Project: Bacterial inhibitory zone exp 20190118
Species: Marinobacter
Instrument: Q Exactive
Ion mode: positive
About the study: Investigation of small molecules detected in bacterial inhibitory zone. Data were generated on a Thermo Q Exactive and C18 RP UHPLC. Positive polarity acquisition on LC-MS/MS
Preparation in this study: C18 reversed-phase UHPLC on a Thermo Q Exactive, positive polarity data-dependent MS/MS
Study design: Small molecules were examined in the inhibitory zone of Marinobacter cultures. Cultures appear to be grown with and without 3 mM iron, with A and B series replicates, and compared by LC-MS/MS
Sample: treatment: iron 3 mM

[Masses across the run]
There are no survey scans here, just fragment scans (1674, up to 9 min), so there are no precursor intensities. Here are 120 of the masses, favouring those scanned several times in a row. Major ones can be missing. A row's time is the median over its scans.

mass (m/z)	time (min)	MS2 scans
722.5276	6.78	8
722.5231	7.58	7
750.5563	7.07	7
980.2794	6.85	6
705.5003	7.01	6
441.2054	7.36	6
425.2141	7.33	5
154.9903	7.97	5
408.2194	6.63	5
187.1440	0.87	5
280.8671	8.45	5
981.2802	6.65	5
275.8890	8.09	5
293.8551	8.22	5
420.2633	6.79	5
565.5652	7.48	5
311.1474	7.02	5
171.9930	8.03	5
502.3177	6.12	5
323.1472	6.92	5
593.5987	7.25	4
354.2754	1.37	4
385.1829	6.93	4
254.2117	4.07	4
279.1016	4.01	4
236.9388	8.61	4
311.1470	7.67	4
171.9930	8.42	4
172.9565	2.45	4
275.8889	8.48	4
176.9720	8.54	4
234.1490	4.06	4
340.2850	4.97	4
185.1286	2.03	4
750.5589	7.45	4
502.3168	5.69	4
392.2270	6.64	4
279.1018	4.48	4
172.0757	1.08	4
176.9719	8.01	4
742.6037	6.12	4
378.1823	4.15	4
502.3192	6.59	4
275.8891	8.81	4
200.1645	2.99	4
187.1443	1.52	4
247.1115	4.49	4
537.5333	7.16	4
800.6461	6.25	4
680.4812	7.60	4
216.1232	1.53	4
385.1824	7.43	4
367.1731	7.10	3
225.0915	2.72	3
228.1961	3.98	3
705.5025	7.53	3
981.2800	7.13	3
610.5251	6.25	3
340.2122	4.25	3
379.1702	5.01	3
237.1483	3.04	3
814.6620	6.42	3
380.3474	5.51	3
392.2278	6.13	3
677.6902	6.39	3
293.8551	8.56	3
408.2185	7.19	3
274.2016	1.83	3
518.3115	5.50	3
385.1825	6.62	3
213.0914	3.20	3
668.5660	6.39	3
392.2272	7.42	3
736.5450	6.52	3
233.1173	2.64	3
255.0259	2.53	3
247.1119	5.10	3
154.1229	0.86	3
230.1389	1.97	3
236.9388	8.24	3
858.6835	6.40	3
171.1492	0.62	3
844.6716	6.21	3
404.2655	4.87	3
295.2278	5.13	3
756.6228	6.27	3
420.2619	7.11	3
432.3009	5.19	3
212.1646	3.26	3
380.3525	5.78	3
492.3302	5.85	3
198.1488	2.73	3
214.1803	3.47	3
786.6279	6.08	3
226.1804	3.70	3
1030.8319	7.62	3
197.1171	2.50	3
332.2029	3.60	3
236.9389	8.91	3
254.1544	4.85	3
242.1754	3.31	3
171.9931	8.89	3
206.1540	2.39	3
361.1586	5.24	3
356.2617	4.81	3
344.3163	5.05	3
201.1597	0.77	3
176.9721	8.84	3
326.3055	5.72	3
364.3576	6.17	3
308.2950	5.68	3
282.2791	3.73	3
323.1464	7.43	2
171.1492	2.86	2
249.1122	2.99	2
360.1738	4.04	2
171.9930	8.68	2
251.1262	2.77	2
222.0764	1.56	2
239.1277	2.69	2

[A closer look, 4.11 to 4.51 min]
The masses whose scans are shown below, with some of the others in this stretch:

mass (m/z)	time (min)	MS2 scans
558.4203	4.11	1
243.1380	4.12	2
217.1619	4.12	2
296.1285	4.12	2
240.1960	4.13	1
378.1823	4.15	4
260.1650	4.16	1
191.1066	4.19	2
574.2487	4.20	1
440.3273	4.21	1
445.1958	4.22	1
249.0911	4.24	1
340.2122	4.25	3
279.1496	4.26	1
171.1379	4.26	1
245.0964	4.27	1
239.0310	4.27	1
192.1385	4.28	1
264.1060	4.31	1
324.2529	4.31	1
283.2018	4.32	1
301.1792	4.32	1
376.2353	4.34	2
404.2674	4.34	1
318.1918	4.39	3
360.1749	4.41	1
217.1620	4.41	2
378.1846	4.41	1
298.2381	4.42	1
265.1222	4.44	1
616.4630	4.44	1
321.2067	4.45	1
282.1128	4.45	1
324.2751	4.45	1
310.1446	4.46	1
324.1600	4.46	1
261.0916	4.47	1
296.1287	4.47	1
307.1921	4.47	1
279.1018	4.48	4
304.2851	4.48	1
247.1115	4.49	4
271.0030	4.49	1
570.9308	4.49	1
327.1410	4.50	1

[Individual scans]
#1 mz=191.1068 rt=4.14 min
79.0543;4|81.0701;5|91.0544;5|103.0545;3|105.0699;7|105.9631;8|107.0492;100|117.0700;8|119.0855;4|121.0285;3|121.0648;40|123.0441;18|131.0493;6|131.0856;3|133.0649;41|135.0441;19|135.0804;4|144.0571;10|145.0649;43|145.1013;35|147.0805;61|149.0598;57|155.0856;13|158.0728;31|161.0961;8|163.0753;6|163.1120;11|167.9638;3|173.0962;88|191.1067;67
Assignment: Ion formula C12H15O2+; adduct and structure open.
Fragment ions:
  m/z 81.0701 C6H9+
  m/z 91.0544 C7H7+
  m/z 105.0699 C8H9+ (loss of C4H6O2)
  m/z 107.0492 C7H7O+ (loss of C5H8O)
  m/z 117.0700 C9H9+ (loss of C3H6O2)
  m/z 121.0648 C8H9O+ (loss of C4H6O)
  m/z 123.0441 C7H7O2+ (loss of C5H8)
  m/z 131.0493 C9H7O+ (loss of C3H8O)
  m/z 133.0649 C9H9O+ (loss of C3H6O)
  m/z 135.0441 C8H7O2+ (loss of C4H8)
  m/z 135.0804 C9H11O+ (loss of C3H4O)
  m/z 144.0571 C10H8O+•
  m/z 145.0649 C10H9O+ (loss of C2H6O)
  m/z 145.1013 C11H13+ (loss of CH2O2)
  m/z 147.0805 C10H11O+ (loss of C2H4O)
  m/z 149.0598 C9H9O2+ (loss of C3H6)
  m/z 155.0856 C12H11+ (loss of 2 H2O)
  m/z 158.0728 C11H10O+•
  m/z 161.0961 C11H13O+ (loss of CH2O)
  m/z 163.0753 C10H11O2+ (loss of C2H4)
  m/z 163.1120 C11H15O+ (loss of CO)
  m/z 173.0962 C12H13O+ (loss of H2O)
  m/z 191.1067 C12H15O2+ (precursor)

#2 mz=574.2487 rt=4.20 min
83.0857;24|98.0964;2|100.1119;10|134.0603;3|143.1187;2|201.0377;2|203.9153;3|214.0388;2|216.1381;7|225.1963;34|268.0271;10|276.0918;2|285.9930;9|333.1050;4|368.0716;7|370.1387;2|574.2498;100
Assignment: Low-mass fragments fit 143.1187 C7H15N2O+, 100.1119 C6H14N+, 83.0857 C6H11+.

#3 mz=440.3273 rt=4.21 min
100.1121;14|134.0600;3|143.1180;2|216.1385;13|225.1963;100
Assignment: Tentative composition C27H42N3O2+.
Fragment ions:
  m/z 100.1121 C6H14N+
  m/z 216.1385 C14H18NO+
  m/z 225.1963 C13H25N2O+

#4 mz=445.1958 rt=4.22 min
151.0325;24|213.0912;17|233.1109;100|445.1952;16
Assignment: Tentative formulas, best first: C27H29N2O2S+ 0.14.

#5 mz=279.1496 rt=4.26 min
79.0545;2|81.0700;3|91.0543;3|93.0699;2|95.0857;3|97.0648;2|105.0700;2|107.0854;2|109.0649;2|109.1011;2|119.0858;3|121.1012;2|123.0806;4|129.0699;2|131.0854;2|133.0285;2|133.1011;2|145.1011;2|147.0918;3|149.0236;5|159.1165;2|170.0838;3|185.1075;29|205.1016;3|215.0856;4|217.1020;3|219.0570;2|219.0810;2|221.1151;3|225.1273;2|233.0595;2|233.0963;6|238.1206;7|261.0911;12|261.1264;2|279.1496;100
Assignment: Low-mass fragments fit 159.1165 C12H15+, 147.0918 C9H11N2+, 145.1011 C11H13+, 133.1011 C10H13+, 131.0854 C10H11+, 129.0699 C10H9+, 121.1012 C9H13+, 119.0858 C9H11+, 109.1011 C8H13+, 107.0854 C8H11+, 105.0700 C8H9+, 95.0857 C7H11+, 93.0699 C7H9+, 91.0543 C7H7+, 81.0700 C6H9+, 79.0545 C6H7+.

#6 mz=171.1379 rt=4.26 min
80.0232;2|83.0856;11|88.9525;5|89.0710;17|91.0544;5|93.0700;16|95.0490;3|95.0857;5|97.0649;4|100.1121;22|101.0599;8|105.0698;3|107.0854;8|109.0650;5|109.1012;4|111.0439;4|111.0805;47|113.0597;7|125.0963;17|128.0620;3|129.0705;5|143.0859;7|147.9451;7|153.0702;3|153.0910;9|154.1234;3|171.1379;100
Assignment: Ion C10H19O2+, likely [M+H]+ of C10H18O2; structure open.
Fragment ions:
  m/z 83.0856 C6H11+ (loss of C4H8O2)
  m/z 91.0544 C7H7+
  m/z 93.0700 C7H9+
  m/z 95.0857 C7H11+ (loss of C3H8O2)
  m/z 97.0649 C6H9O+ (loss of C4H10O)
  m/z 101.0599 C5H9O2+ (loss of C5H10)
  m/z 105.0698 C8H9+
  m/z 107.0854 C8H11+
  m/z 109.0650 C7H9O+
  m/z 109.1012 C8H13+ (loss of C2H6O2)
  m/z 111.0805 C7H11O+ (loss of C3H8O)
  m/z 113.0597 C6H9O2+ (loss of C4H10)
  m/z 125.0963 C8H13O+ (loss of C2H6O)
  m/z 171.1379 C10H19O2+ (precursor)

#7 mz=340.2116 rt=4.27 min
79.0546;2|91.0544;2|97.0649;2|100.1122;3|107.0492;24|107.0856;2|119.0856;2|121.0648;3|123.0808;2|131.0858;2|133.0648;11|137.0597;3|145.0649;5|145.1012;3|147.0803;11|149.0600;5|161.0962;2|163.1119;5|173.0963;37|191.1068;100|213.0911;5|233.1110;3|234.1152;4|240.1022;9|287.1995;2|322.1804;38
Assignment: Ion formula C18H30NO5+; adduct and structure open.
Fragment ions:
  m/z 107.0492 C7H7O+
  m/z 133.0648 C9H9O+
  m/z 145.0649 C10H9O+
  m/z 147.0803 C10H11O+
  m/z 149.0600 C9H9O2+
  m/z 163.1119 C11H15O+
  m/z 173.0963 C12H13O+
  m/z 191.1068 C12H15O2+

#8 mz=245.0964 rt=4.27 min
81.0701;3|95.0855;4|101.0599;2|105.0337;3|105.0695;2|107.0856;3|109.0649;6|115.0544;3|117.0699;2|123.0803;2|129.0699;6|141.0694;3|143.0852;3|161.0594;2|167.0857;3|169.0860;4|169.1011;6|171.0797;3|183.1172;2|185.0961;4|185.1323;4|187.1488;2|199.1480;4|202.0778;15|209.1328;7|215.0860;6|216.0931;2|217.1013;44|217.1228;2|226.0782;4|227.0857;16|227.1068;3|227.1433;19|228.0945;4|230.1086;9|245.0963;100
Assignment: Ion C18H13O+, likely [M+H]+ of C18H12O; structure open.
Fragment ions:
  m/z 105.0337 C7H5O+
  m/z 115.0544 C9H7+
  m/z 129.0699 C10H9+
  m/z 141.0694 C11H9+
  m/z 202.0778 C16H10+•
  m/z 215.0860 C17H11+ (loss of CH2O)
  m/z 217.1013 C17H13+ (loss of CO)
  m/z 227.0857 C18H11+ (loss of H2O)
  m/z 245.0963 C18H13O+ (precursor)

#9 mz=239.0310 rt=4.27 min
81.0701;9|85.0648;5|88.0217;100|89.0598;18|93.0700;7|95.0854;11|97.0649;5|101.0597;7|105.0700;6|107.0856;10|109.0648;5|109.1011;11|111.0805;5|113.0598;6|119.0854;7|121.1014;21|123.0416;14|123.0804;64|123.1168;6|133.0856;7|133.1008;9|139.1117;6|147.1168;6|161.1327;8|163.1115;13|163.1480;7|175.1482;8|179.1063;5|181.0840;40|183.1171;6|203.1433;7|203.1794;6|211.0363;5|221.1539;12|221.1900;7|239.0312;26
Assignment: Low-mass fragments fit 97.0649 C6H9O+, 89.0598 C4H9O2+, 81.0701 C6H9+. Often a marker: 89.0598 (polyethylene glycol unit); isomers are possible.

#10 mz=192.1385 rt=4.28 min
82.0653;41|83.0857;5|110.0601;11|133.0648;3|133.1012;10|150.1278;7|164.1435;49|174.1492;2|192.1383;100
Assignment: Ion C12H18NO+, likely [M+H]+ of C12H17NO; structure open.
Fragment ions:
  m/z 82.0653 C5H8N+
  m/z 83.0857 C6H11+
  m/z 110.0601 C6H8NO+ (loss of C6H10)
  m/z 133.0648 C9H9O+ (loss of C3H9N)
  m/z 133.1012 C10H13+ (loss of C2H5NO)
  m/z 150.1278 C10H16N+ (loss of C2H2O)
  m/z 164.1435 C11H18N+ (loss of CO)
  m/z 192.1383 C12H18NO+ (precursor)
Chance of each structure for C12H17NO [M+H]+:
  5-cyclohexyl-1-methylpyrrole-2-carbaldehyde, Cn1c(C=O)ccc1C1CCCCC1, p=0.45
  5-cyclohexyl-1-methylpyrrole-3-carbaldehyde, Cn1cc(C=O)cc1C1CCCCC1, p=0.11
  none of these, p=0.44

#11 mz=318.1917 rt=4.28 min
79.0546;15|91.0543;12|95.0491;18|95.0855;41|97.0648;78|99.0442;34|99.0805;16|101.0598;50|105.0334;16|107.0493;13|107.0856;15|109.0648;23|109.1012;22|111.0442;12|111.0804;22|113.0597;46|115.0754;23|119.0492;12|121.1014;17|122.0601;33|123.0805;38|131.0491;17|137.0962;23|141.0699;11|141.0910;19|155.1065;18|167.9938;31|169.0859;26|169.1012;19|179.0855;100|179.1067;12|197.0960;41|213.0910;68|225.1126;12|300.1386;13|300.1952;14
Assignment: Tentative composition C15H28NO6+. This scan alone may not settle the call.
Fragment ions:
  m/z 79.0546 C6H7+
  m/z 91.0543 C7H7+
  m/z 95.0491 C6H7O+
  m/z 95.0855 C7H11+
  m/z 97.0648 C6H9O+
  m/z 99.0442 C5H7O2+
  m/z 99.0805 C6H11O+
  m/z 101.0598 C5H9O2+
  m/z 105.0334 C7H5O+
  m/z 107.0493 C7H7O+
  m/z 107.0856 C8H11+
  m/z 109.0648 C7H9O+
  m/z 109.1012 C8H13+
  m/z 111.0442 C6H7O2+
  m/z 111.0804 C7H11O+
  m/z 113.0597 C6H9O2+
  m/z 115.0754 C6H11O2+
  m/z 119.0492 C8H7O+
  m/z 121.1014 C9H13+
  m/z 131.0491 C9H7O+
  m/z 137.0962 C9H13O+
  m/z 141.0699 C11H9+
  m/z 141.0910 C8H13O2+
  m/z 155.1065 C9H15O2+
  m/z 169.0859 C9H13O3+
  m/z 169.1012 C13H13+
  m/z 225.1126 C12H17O4+

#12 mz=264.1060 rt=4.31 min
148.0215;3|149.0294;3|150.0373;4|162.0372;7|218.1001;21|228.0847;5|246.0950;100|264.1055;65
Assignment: Ion C14H18NO2S+, likely [M+H]+ of C14H17NO2S; structure open. Likely class: Benzothiazoles.
Fragment ions:
  m/z 162.0372 C9H8NS+
  m/z 218.1001 C13H16NS+ (loss of CH2O2)
  m/z 228.0847 C14H14NS+ (loss of 2 H2O)
  m/z 246.0950 C14H16NOS+ (loss of H2O)
  m/z 264.1055 C14H18NO2S+ (precursor)
Chance of each structure for C14H17NO2S [M+H]+:
  7-(1,3-benzothiazol-2-yl)heptanoic acid, O=C(O)CCCCCCc1nc2ccccc2s1 (in silico), p=0.22
  none of these, p=0.78

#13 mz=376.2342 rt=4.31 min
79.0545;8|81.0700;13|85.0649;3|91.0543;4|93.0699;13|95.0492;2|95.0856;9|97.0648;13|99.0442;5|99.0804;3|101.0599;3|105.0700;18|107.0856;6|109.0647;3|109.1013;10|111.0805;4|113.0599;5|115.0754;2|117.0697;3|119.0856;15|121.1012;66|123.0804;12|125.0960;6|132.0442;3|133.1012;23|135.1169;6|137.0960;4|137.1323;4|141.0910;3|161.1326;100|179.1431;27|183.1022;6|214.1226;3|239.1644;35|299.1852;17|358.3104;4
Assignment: Ion C18H34NO7+, likely [M+NH4]+ of C18H30O7; structure open.
Fragment ions:
  m/z 79.0545 C6H7+
  m/z 81.0700 C6H9+
  m/z 91.0543 C7H7+
  m/z 93.0699 C7H9+
  m/z 95.0856 C7H11+
  m/z 97.0648 C6H9O+
  m/z 99.0442 C5H7O2+
  m/z 105.0700 C8H9+
  m/z 107.0856 C8H11+
  m/z 109.1013 C8H13+
  m/z 111.0805 C7H11O+
  m/z 113.0599 C6H9O2+
  m/z 119.0856 C9H11+
  m/z 121.1012 C9H13+
  m/z 125.0960 C8H13O+
  m/z 133.1012 C10H13+
  m/z 135.1169 C10H15+
  m/z 137.0960 C9H13O+
  m/z 137.1323 C10H17+
  m/z 161.1326 C12H17+
  m/z 179.1431 C12H19O+
  m/z 183.1022 C10H15O3+
  m/z 239.1644 C14H23O3+
  m/z 299.1852 C16H27O5+ (loss of C2H7NO2)

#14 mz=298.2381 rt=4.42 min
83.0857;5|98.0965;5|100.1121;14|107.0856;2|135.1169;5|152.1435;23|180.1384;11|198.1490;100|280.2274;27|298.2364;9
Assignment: Ion C17H32NO3+, likely [M+H]+ of C17H31NO3; structure open. Likely class: Fatty Acyls.
Fragment ions:
  m/z 83.0857 C6H11+
  m/z 98.0965 C6H12N+
  m/z 100.1121 C6H14N+
  m/z 135.1169 C10H15+
  m/z 152.1435 C10H18N+
  m/z 180.1384 C11H18NO+
  m/z 198.1490 C11H20NO2+
  m/z 280.2274 C17H30NO2+ (loss of H2O)
  m/z 298.2364 C17H32NO3+ (precursor)
Chance of each structure for C17H31NO3 [M+H]+:
  O=C(O)CCCCCCCCCC(=O)NC1CCCCC1 (in silico), p=0.16
  CC(C)CCC(C(=O)O)C(C)CC(=O)NC1CCCCC1, p=0.07
  2-[4-(cyclohexylamino)-4-oxobutan-2-yl]heptanoic acid, CCCCCC(C(=O)O)C(C)CC(=O)NC1CCCCC1, p=0.05
  none of these, p=0.72

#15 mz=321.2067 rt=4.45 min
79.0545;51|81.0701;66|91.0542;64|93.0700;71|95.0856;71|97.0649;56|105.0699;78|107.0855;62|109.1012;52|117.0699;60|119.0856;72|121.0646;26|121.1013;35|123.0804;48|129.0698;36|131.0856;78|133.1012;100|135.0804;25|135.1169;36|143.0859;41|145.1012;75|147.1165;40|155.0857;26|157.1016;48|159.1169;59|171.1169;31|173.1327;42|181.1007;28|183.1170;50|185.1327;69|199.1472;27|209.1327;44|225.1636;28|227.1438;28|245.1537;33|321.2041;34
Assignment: Ion C19H29O4+, likely [M+H]+ of C19H28O4; structure open.
Fragment ions:
  m/z 79.0545 C6H7+
  m/z 81.0701 C6H9+
  m/z 91.0542 C7H7+
  m/z 93.0700 C7H9+
  m/z 95.0856 C7H11+
  m/z 97.0649 C6H9O+
  m/z 105.0699 C8H9+
  m/z 107.0855 C8H11+
  m/z 109.1012 C8H13+
  m/z 117.0699 C9H9+
  m/z 119.0856 C9H11+
  m/z 121.0646 C8H9O+
  m/z 121.1013 C9H13+
  m/z 129.0698 C10H9+
  m/z 131.0856 C10H11+
  m/z 133.1012 C10H13+
  m/z 135.0804 C9H11O+
  m/z 135.1169 C10H15+
  m/z 143.0859 C11H11+
  m/z 145.1012 C11H13+
  m/z 147.1165 C11H15+
  m/z 155.0857 C12H11+
  m/z 157.1016 C12H13+
  m/z 159.1169 C12H15+
  m/z 171.1169 C13H15+
  m/z 173.1327 C13H17+
  m/z 185.1327 C14H17+
  m/z 199.1472 C15H19+
  m/z 209.1327 C16H17+
  m/z 225.1636 C17H21+
  m/z 227.1438 C16H19O+
  m/z 245.1537 C16H21O2+ (loss of C3H8O2)
  m/z 321.2041 C19H29O4+ (precursor)

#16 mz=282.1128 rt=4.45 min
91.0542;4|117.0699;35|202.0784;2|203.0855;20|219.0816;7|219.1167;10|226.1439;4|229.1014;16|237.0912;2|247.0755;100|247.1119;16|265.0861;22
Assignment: Tentative composition C17H16NO3+.
Fragment ions:
  m/z 91.0542 C7H7+
  m/z 117.0699 C9H9+
  m/z 203.0855 C16H11+ (loss of CH5NO3)
  m/z 219.0816 C16H11O+ (loss of CH5NO2)
  m/z 247.0755 C17H11O2+ (loss of H2O + NH3)
  m/z 265.0861 C17H13O3+ (loss of NH3)

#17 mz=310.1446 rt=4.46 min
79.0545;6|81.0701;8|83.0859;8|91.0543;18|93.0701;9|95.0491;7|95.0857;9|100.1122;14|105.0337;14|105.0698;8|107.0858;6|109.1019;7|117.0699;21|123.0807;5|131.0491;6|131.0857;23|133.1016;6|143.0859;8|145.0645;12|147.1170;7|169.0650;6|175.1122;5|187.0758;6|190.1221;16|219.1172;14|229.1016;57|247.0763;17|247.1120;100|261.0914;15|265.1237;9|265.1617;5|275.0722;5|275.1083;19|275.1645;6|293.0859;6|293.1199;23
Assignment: Ion C19H20NO3+, likely [M+NH4]+ of C19H16O3; structure open.
Fragment ions:
  m/z 79.0545 C6H7+
  m/z 81.0701 C6H9+
  m/z 83.0859 C6H11+
  m/z 91.0543 C7H7+
  m/z 93.0701 C7H9+
  m/z 95.0491 C6H7O+
  m/z 95.0857 C7H11+
  m/z 105.0337 C7H5O+
  m/z 105.0698 C8H9+
  m/z 107.0858 C8H11+
  m/z 109.1019 C8H13+
  m/z 117.0699 C9H9+
  m/z 131.0491 C9H7O+
  m/z 131.0857 C10H11+
  m/z 133.1016 C10H13+
  m/z 143.0859 C11H11+
  m/z 145.0645 C10H9O+
  m/z 147.1170 C11H15+
  m/z 169.0650 C12H9O+
  m/z 175.1122 C12H15O+
  m/z 187.0758 C12H11O2+
  m/z 190.1221 C12H16NO+
  m/z 219.1172 C17H15+ (loss of C2H5NO3)
  m/z 229.1016 C18H13+
  m/z 247.0763 C17H11O2+
  m/z 247.1120 C18H15O+ (loss of CH5NO2)
  m/z 261.0914 C18H13O2+
  m/z 265.1237 C18H17O2+ (loss of CH3NO)
  m/z 275.1083 C19H15O2+ (loss of H2O + NH3)

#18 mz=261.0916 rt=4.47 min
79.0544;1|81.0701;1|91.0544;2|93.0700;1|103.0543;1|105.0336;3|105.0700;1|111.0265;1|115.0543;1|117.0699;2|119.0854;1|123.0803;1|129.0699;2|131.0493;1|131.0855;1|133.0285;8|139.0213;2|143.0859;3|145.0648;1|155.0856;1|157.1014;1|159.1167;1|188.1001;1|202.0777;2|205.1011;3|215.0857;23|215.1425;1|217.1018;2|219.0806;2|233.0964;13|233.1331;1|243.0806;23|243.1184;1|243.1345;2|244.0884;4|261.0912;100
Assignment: Ion formula C18H13O2+; adduct and structure open.
Fragment ions:
  m/z 79.0544 C6H7+
  m/z 91.0544 C7H7+
  m/z 105.0336 C7H5O+
  m/z 115.0543 C9H7+
  m/z 129.0699 C10H9+
  m/z 131.0493 C9H7O+
  m/z 133.0285 C8H5O2+
  m/z 145.0648 C10H9O+
  m/z 205.1011 C16H13+ (loss of C2O2)
  m/z 215.0857 C17H11+ (loss of CH2O2)
  m/z 217.1018 C17H13+ (loss of CO2)
  m/z 219.0806 C16H11O+ (loss of C2H2O)
  m/z 233.0964 C17H13O+ (loss of CO)
  m/z 243.0806 C18H11O+ (loss of H2O)
  m/z 244.0884 C18H12O+•
  m/z 261.0912 C18H13O2+ (precursor)

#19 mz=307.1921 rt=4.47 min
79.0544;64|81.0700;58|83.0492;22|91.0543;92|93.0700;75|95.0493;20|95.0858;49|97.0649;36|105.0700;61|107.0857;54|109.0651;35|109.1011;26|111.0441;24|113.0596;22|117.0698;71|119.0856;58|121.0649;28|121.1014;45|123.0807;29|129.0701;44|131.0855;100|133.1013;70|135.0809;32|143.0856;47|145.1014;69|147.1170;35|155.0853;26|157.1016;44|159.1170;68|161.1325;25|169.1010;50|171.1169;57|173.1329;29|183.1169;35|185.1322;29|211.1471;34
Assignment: Tentative composition C18H27O4+.
Fragment ions:
  m/z 79.0544 C6H7+
  m/z 81.0700 C6H9+
  m/z 83.0492 C5H7O+
  m/z 91.0543 C7H7+
  m/z 93.0700 C7H9+
  m/z 95.0493 C6H7O+
  m/z 95.0858 C7H11+
  m/z 97.0649 C6H9O+
  m/z 105.0700 C8H9+
  m/z 107.0857 C8H11+
  m/z 109.0651 C7H9O+
  m/z 109.1011 C8H13+
  m/z 111.0441 C6H7O2+
  m/z 113.0596 C6H9O2+
  m/z 117.0698 C9H9+
  m/z 119.0856 C9H11+
  m/z 121.0649 C8H9O+
  m/z 121.1014 C9H13+
  m/z 129.0701 C10H9+
  m/z 131.0855 C10H11+
  m/z 133.1013 C10H13+
  m/z 135.0809 C9H11O+
  m/z 143.0856 C11H11+
  m/z 145.1014 C11H13+
  m/z 147.1170 C11H15+
  m/z 155.0853 C12H11+
  m/z 157.1016 C12H13+
  m/z 159.1170 C12H15+
  m/z 161.1325 C12H17+
  m/z 171.1169 C13H15+
  m/z 173.1329 C13H17+
  m/z 185.1322 C14H17+
  m/z 211.1471 C16H19+

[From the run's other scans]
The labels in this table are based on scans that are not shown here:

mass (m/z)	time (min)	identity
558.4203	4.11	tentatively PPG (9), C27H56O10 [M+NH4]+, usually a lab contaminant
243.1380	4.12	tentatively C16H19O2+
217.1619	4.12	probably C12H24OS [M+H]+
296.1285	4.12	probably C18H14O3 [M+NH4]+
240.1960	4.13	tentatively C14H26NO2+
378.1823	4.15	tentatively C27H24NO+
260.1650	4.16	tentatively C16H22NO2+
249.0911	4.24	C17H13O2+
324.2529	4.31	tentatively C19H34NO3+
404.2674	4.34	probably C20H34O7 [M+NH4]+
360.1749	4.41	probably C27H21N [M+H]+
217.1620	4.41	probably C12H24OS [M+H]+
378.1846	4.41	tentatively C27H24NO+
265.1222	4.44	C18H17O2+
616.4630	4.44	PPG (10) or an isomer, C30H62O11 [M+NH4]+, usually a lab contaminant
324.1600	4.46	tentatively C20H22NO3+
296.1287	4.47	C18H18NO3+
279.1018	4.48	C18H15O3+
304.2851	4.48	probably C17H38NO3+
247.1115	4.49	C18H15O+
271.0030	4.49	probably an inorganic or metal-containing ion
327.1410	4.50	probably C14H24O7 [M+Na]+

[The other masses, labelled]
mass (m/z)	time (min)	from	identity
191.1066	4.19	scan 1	C12H15O2+
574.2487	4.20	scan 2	unknown
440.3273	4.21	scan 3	tentatively C27H42N3O2+
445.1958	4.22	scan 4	unknown
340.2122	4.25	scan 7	C18H30NO5+
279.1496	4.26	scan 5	unknown
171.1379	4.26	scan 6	probably C10H18O2 [M+H]+
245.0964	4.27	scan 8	probably C18H12O [M+H]+
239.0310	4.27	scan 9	unknown
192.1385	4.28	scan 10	probably C12H17NO [M+H]+
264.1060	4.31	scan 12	probably C14H17NO2S [M+H]+
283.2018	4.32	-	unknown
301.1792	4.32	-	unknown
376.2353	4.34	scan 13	probably C18H30O7 [M+NH4]+
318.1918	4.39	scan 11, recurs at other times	tentatively C15H28NO6+ (perhaps background, or a peak's tail)
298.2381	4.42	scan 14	probably C17H31NO3 [M+H]+
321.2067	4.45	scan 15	probably C19H28O4 [M+H]+
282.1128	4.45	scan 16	tentatively C17H16NO3+
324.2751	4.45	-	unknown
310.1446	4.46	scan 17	probably C19H16O3 [M+NH4]+
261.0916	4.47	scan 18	C18H13O2+
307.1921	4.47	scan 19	tentatively C18H27O4+
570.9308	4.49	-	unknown